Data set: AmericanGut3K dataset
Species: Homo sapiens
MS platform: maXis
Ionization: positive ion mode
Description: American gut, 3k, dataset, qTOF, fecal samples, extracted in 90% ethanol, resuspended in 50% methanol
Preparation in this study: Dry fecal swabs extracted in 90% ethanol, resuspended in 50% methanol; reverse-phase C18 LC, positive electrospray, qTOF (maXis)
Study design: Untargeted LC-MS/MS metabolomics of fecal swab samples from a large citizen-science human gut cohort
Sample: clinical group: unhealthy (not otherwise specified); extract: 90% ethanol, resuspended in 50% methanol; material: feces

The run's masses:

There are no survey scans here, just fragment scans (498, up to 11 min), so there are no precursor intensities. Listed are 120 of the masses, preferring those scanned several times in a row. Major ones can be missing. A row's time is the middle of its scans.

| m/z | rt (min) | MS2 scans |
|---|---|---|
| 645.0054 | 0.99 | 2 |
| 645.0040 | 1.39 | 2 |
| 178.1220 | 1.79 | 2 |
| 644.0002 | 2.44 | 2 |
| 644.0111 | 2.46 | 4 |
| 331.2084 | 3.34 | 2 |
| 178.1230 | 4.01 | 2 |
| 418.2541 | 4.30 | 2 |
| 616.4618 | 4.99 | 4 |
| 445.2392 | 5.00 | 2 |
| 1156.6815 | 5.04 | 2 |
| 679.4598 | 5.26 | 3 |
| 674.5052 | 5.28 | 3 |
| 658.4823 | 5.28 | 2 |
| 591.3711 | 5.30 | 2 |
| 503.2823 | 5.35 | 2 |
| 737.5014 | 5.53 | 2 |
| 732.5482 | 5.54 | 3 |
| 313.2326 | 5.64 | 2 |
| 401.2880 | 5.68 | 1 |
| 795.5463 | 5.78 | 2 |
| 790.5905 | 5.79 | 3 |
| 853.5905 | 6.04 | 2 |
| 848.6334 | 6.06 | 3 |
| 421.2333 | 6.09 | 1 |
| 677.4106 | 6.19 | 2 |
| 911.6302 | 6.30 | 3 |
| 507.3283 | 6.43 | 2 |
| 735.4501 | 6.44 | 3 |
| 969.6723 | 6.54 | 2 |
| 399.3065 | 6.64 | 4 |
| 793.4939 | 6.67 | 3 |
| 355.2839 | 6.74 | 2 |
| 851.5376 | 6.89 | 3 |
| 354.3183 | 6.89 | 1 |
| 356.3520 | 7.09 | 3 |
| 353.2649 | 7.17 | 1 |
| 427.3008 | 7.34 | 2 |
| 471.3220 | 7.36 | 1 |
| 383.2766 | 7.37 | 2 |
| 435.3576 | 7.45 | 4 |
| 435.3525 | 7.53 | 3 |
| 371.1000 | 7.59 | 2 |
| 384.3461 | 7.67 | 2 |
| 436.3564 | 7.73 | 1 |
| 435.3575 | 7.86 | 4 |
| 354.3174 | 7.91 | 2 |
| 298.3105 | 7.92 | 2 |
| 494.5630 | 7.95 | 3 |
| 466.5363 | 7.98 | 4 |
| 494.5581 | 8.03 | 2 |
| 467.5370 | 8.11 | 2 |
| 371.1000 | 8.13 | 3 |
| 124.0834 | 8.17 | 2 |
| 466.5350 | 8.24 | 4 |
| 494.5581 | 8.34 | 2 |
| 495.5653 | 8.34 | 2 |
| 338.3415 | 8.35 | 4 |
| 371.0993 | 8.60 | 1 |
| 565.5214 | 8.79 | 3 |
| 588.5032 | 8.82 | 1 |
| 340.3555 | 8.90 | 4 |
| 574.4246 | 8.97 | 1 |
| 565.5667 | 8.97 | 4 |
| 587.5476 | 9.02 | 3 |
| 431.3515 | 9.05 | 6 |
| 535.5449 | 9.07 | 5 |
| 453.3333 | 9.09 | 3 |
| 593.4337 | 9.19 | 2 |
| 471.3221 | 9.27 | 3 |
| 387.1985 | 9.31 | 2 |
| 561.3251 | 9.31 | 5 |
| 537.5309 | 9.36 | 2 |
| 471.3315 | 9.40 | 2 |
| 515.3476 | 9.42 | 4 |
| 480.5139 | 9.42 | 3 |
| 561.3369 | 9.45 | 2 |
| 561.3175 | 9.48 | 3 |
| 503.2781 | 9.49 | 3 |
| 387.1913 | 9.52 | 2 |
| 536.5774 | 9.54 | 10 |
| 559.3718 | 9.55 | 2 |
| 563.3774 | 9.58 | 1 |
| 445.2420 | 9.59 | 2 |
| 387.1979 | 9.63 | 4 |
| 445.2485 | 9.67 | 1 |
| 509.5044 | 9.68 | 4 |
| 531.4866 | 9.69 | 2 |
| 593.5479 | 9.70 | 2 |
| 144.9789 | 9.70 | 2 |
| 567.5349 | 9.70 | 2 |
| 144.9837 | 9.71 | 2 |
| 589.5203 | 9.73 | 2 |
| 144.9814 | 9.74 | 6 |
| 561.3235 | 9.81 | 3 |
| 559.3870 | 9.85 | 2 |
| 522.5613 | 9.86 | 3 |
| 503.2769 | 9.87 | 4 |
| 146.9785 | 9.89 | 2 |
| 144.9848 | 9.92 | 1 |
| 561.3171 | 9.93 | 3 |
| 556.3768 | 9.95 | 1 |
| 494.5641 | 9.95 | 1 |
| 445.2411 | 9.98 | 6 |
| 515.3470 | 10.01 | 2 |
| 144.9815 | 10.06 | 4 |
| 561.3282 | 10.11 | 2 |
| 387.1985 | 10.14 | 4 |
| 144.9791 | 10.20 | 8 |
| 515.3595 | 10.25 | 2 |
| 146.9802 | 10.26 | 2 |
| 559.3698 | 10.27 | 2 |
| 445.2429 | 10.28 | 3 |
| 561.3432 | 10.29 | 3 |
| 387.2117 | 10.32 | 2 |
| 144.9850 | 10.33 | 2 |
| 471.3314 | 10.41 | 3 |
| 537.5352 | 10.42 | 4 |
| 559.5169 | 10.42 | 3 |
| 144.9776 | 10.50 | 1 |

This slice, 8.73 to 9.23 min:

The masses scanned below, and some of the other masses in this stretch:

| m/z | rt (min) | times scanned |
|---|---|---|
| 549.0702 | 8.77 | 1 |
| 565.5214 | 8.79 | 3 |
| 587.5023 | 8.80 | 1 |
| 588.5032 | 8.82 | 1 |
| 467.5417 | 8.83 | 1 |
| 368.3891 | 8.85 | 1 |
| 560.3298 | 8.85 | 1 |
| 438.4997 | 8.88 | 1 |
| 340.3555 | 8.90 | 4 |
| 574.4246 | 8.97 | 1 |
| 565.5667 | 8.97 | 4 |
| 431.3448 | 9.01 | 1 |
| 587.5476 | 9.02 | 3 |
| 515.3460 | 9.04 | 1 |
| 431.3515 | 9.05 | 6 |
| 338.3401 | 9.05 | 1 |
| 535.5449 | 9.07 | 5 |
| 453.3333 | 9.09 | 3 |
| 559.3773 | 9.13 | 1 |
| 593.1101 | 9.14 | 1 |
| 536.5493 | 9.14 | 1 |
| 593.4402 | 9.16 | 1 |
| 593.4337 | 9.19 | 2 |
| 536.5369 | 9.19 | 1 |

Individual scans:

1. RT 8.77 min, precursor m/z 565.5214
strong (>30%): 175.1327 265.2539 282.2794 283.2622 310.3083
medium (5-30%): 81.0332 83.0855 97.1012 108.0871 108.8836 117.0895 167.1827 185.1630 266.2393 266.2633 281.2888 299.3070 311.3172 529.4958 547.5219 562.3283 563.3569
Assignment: Ion formula C36H69O4+; adduct and structure open. This scan alone may not settle the call.

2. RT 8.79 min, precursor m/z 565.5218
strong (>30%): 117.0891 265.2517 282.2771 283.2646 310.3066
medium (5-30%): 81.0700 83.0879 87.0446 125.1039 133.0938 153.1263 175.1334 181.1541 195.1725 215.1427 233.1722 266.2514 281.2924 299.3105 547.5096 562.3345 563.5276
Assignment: Best ion formula, uncertain: C36H69O4+.

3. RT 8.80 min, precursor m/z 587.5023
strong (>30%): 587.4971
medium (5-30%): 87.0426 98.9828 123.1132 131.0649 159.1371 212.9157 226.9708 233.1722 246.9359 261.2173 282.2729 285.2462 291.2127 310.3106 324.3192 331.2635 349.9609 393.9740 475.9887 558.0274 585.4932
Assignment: Ion formula C36H68NaO4+; adduct and structure open. This ion alone may not settle the call.

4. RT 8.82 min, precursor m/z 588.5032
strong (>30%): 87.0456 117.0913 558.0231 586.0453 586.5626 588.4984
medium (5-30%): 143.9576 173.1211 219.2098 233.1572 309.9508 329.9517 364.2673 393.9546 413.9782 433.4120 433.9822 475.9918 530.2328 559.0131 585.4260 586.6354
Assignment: Fragments with one fitting formula: 117.0913 C6H13O2+.

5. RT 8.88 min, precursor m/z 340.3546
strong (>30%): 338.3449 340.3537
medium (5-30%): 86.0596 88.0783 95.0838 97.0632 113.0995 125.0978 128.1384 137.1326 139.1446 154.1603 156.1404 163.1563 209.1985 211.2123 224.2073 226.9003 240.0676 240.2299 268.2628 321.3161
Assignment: Fragments with one fitting formula: 137.1326 C10H17+, 86.0596 C4H8NO+.

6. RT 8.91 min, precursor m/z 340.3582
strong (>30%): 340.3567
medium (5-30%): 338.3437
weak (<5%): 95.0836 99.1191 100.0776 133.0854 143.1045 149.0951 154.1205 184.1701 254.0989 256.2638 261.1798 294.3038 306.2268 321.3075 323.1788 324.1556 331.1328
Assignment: Ion formula C22H46NO+; adduct and structure open. This scan alone may not settle the call.

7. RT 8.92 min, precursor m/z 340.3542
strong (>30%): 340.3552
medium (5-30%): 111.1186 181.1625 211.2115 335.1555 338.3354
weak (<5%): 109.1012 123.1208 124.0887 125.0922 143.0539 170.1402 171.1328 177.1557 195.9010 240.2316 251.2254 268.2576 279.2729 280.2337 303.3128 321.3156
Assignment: Fragments with one fitting formula: 109.1012 C8H13+.

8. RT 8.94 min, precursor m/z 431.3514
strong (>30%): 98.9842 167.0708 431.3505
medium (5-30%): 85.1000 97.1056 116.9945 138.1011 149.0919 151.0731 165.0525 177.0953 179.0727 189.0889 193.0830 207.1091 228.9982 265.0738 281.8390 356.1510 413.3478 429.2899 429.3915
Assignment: Ion formula C28H47O3+; adduct and structure open. Much of the strong signal is not assigned to this ion.

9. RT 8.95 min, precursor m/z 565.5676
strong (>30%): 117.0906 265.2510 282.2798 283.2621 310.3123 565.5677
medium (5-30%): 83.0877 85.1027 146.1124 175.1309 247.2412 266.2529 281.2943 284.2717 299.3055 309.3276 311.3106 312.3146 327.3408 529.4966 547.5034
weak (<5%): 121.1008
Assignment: Best ion formula, uncertain: C36H73N2O2+.
Peak formulas, by exact mass: 117.0906 = C6H13O2+ | 121.1008 = C9H13+ | 247.2412 = C18H31+ | 265.2510 = C18H33O+ | 281.2943 = C18H37N2+ | 282.2798 = C18H36NO+ | 283.2621 = C18H35O2+ | 299.3055 = C18H39N2O+ | 309.3276 = C20H41N2+ | 565.5677 = precursor
Chance of each structure for C36H72N2O2 [M+H]+: N-[2-(hexadecanoylamino)ethyl]octadecanamide, CCCCCCCCCCCCCCCCCC(=O)NCCNC(=O)CCCCCCCCCCCCCCC, p=0.29 | N-[4-(hexadecanoylamino)butyl]hexadecanamide, CCCCCCCCCCCCCCCC(=O)NCCCCNC(=O)CCCCCCCCCCCCCCC, p=0.09 | none of these, p=0.62

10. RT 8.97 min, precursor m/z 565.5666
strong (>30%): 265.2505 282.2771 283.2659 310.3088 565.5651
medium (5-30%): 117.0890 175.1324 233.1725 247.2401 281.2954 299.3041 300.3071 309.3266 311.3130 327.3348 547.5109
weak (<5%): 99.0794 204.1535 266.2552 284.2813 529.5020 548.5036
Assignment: Best ion formula, uncertain: C36H73N2O2+.
Peak formulas, by exact mass: 247.2401 = C18H31+ | 265.2505 = C18H33O+ | 281.2954 = C18H37N2+ | 282.2771 = C18H36NO+ | 299.3041 = C18H39N2O+ | 309.3266 = C20H41N2+ | 310.3088 = C20H40NO+ | 327.3348 = C20H43N2O+ | 565.5651 = precursor
Chance of each structure for C36H72N2O2 [M+H]+: N-[2-(hexadecanoylamino)ethyl]octadecanamide, CCCCCCCCCCCCCCCCCC(=O)NCCNC(=O)CCCCCCCCCCCCCCC, p=0.29 | N-[4-(hexadecanoylamino)butyl]hexadecanamide, CCCCCCCCCCCCCCCC(=O)NCCCCNC(=O)CCCCCCCCCCCCCCC, p=0.16 | none of these, p=0.55

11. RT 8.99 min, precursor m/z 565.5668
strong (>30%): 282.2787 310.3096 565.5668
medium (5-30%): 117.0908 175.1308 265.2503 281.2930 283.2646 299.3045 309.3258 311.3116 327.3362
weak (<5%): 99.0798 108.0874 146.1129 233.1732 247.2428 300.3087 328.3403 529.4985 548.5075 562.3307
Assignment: Likely N-[2-(hexadecanoylamino)ethyl]octadecanamide, CCCCCCCCCCCCCCCCCC(=O)NCCNC(=O)CCCCCCCCCCCCCCC or a close isomer (C36H72N2O2, [M+H]+).
Peak formulas, by exact mass: 117.0908 = C6H13O2+ | 265.2503 = C18H33O+ | 281.2930 = C18H37N2+ | 282.2787 = C18H36NO+ | 299.3045 = C18H39N2O+ | 309.3258 = C20H41N2+ | 310.3096 = C20H40NO+ | 327.3362 = C20H43N2O+ | 565.5668 = precursor

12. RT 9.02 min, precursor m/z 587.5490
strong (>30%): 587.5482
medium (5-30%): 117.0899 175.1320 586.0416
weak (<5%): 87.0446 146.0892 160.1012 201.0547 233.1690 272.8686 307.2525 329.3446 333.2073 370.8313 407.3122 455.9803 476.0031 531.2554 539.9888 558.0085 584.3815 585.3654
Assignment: Elutes with scan 11, and together they fit one molecule, C36H72N2O2, as [M+H]+ there and [M+Na]+ here. That would make the ion C36H72N2NaO2+.

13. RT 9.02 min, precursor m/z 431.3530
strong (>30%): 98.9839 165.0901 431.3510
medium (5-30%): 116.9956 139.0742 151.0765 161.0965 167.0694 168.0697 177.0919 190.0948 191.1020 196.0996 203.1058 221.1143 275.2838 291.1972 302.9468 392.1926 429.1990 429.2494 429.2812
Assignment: Best ion formula, uncertain: C28H47O3+. This scan alone may not settle the call.

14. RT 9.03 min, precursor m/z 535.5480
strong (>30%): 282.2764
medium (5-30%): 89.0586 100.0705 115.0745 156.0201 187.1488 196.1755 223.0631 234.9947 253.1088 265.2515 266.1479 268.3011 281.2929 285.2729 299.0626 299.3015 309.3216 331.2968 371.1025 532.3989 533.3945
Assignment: Fragments with one fitting formula: 89.0586 C4H9O2+.

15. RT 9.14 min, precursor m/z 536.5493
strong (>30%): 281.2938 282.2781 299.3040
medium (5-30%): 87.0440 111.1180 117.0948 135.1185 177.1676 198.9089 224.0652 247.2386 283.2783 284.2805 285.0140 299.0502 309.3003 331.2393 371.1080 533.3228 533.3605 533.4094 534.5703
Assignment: Fragments with one fitting formula: 87.0440 C4H7O2+.

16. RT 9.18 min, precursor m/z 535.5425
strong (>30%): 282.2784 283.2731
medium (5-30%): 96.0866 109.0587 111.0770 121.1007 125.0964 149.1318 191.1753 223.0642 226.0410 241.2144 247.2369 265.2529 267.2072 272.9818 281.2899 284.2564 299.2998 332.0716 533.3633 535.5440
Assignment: Fragments with one fitting formula: 149.1318 C11H17+, 125.0964 C8H13O+, 121.1007 C9H13+.

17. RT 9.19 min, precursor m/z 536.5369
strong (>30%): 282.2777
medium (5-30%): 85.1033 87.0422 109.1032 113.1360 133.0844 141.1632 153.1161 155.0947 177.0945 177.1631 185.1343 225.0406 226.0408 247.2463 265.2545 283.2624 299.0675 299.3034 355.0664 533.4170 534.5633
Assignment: Fragments with one fitting formula: 141.1632 C10H21+. Ranked ion formulas (unconfirmed): C35H70NO2+ 0.09.

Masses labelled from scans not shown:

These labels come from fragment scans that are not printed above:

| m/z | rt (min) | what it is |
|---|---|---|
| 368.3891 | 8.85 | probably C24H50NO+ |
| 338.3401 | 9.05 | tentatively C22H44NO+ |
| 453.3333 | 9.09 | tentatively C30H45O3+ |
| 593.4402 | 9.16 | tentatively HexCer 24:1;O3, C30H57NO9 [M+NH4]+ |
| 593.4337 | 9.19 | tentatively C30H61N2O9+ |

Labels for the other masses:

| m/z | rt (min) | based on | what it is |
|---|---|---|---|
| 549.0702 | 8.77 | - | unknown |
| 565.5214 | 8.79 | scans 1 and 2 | probably C36H69O4+ |
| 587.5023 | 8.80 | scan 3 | probably C36H68NaO4+ |
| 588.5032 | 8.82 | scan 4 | unknown |
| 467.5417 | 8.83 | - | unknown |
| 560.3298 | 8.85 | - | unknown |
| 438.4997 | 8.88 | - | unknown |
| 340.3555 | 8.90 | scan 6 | probably C22H46NO+ |
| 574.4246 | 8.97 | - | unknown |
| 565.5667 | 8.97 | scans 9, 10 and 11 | likely N-[2-(hexadecanoylamino)ethyl]octadecanamide or an isomer, C36H72N2O2 [M+H]+, usually a lab contaminant |
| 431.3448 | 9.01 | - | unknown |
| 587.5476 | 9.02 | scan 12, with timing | probably [M+Na]+ of the molecule that gives 565.5667 (likely N-[2-(hexadecanoylamino)ethyl]octadecanamide or an isomer), usually a lab contaminant |
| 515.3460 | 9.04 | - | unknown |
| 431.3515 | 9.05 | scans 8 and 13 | probably C28H47O3+ (the spectrum may be mixed) |
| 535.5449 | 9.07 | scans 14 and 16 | unknown |
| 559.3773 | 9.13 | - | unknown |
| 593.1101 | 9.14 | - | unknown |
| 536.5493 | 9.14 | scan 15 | unknown |
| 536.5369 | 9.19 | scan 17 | unknown |

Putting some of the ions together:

- At 8.97 min, 2 masses probably come from one molecule, likely N-[2-(hexadecanoylamino)ethyl]octadecanamide or an isomer (C36H72N2O2), usually a lab contaminant: 565.5667 [M+H]+ and 587.5476 [M+Na]+.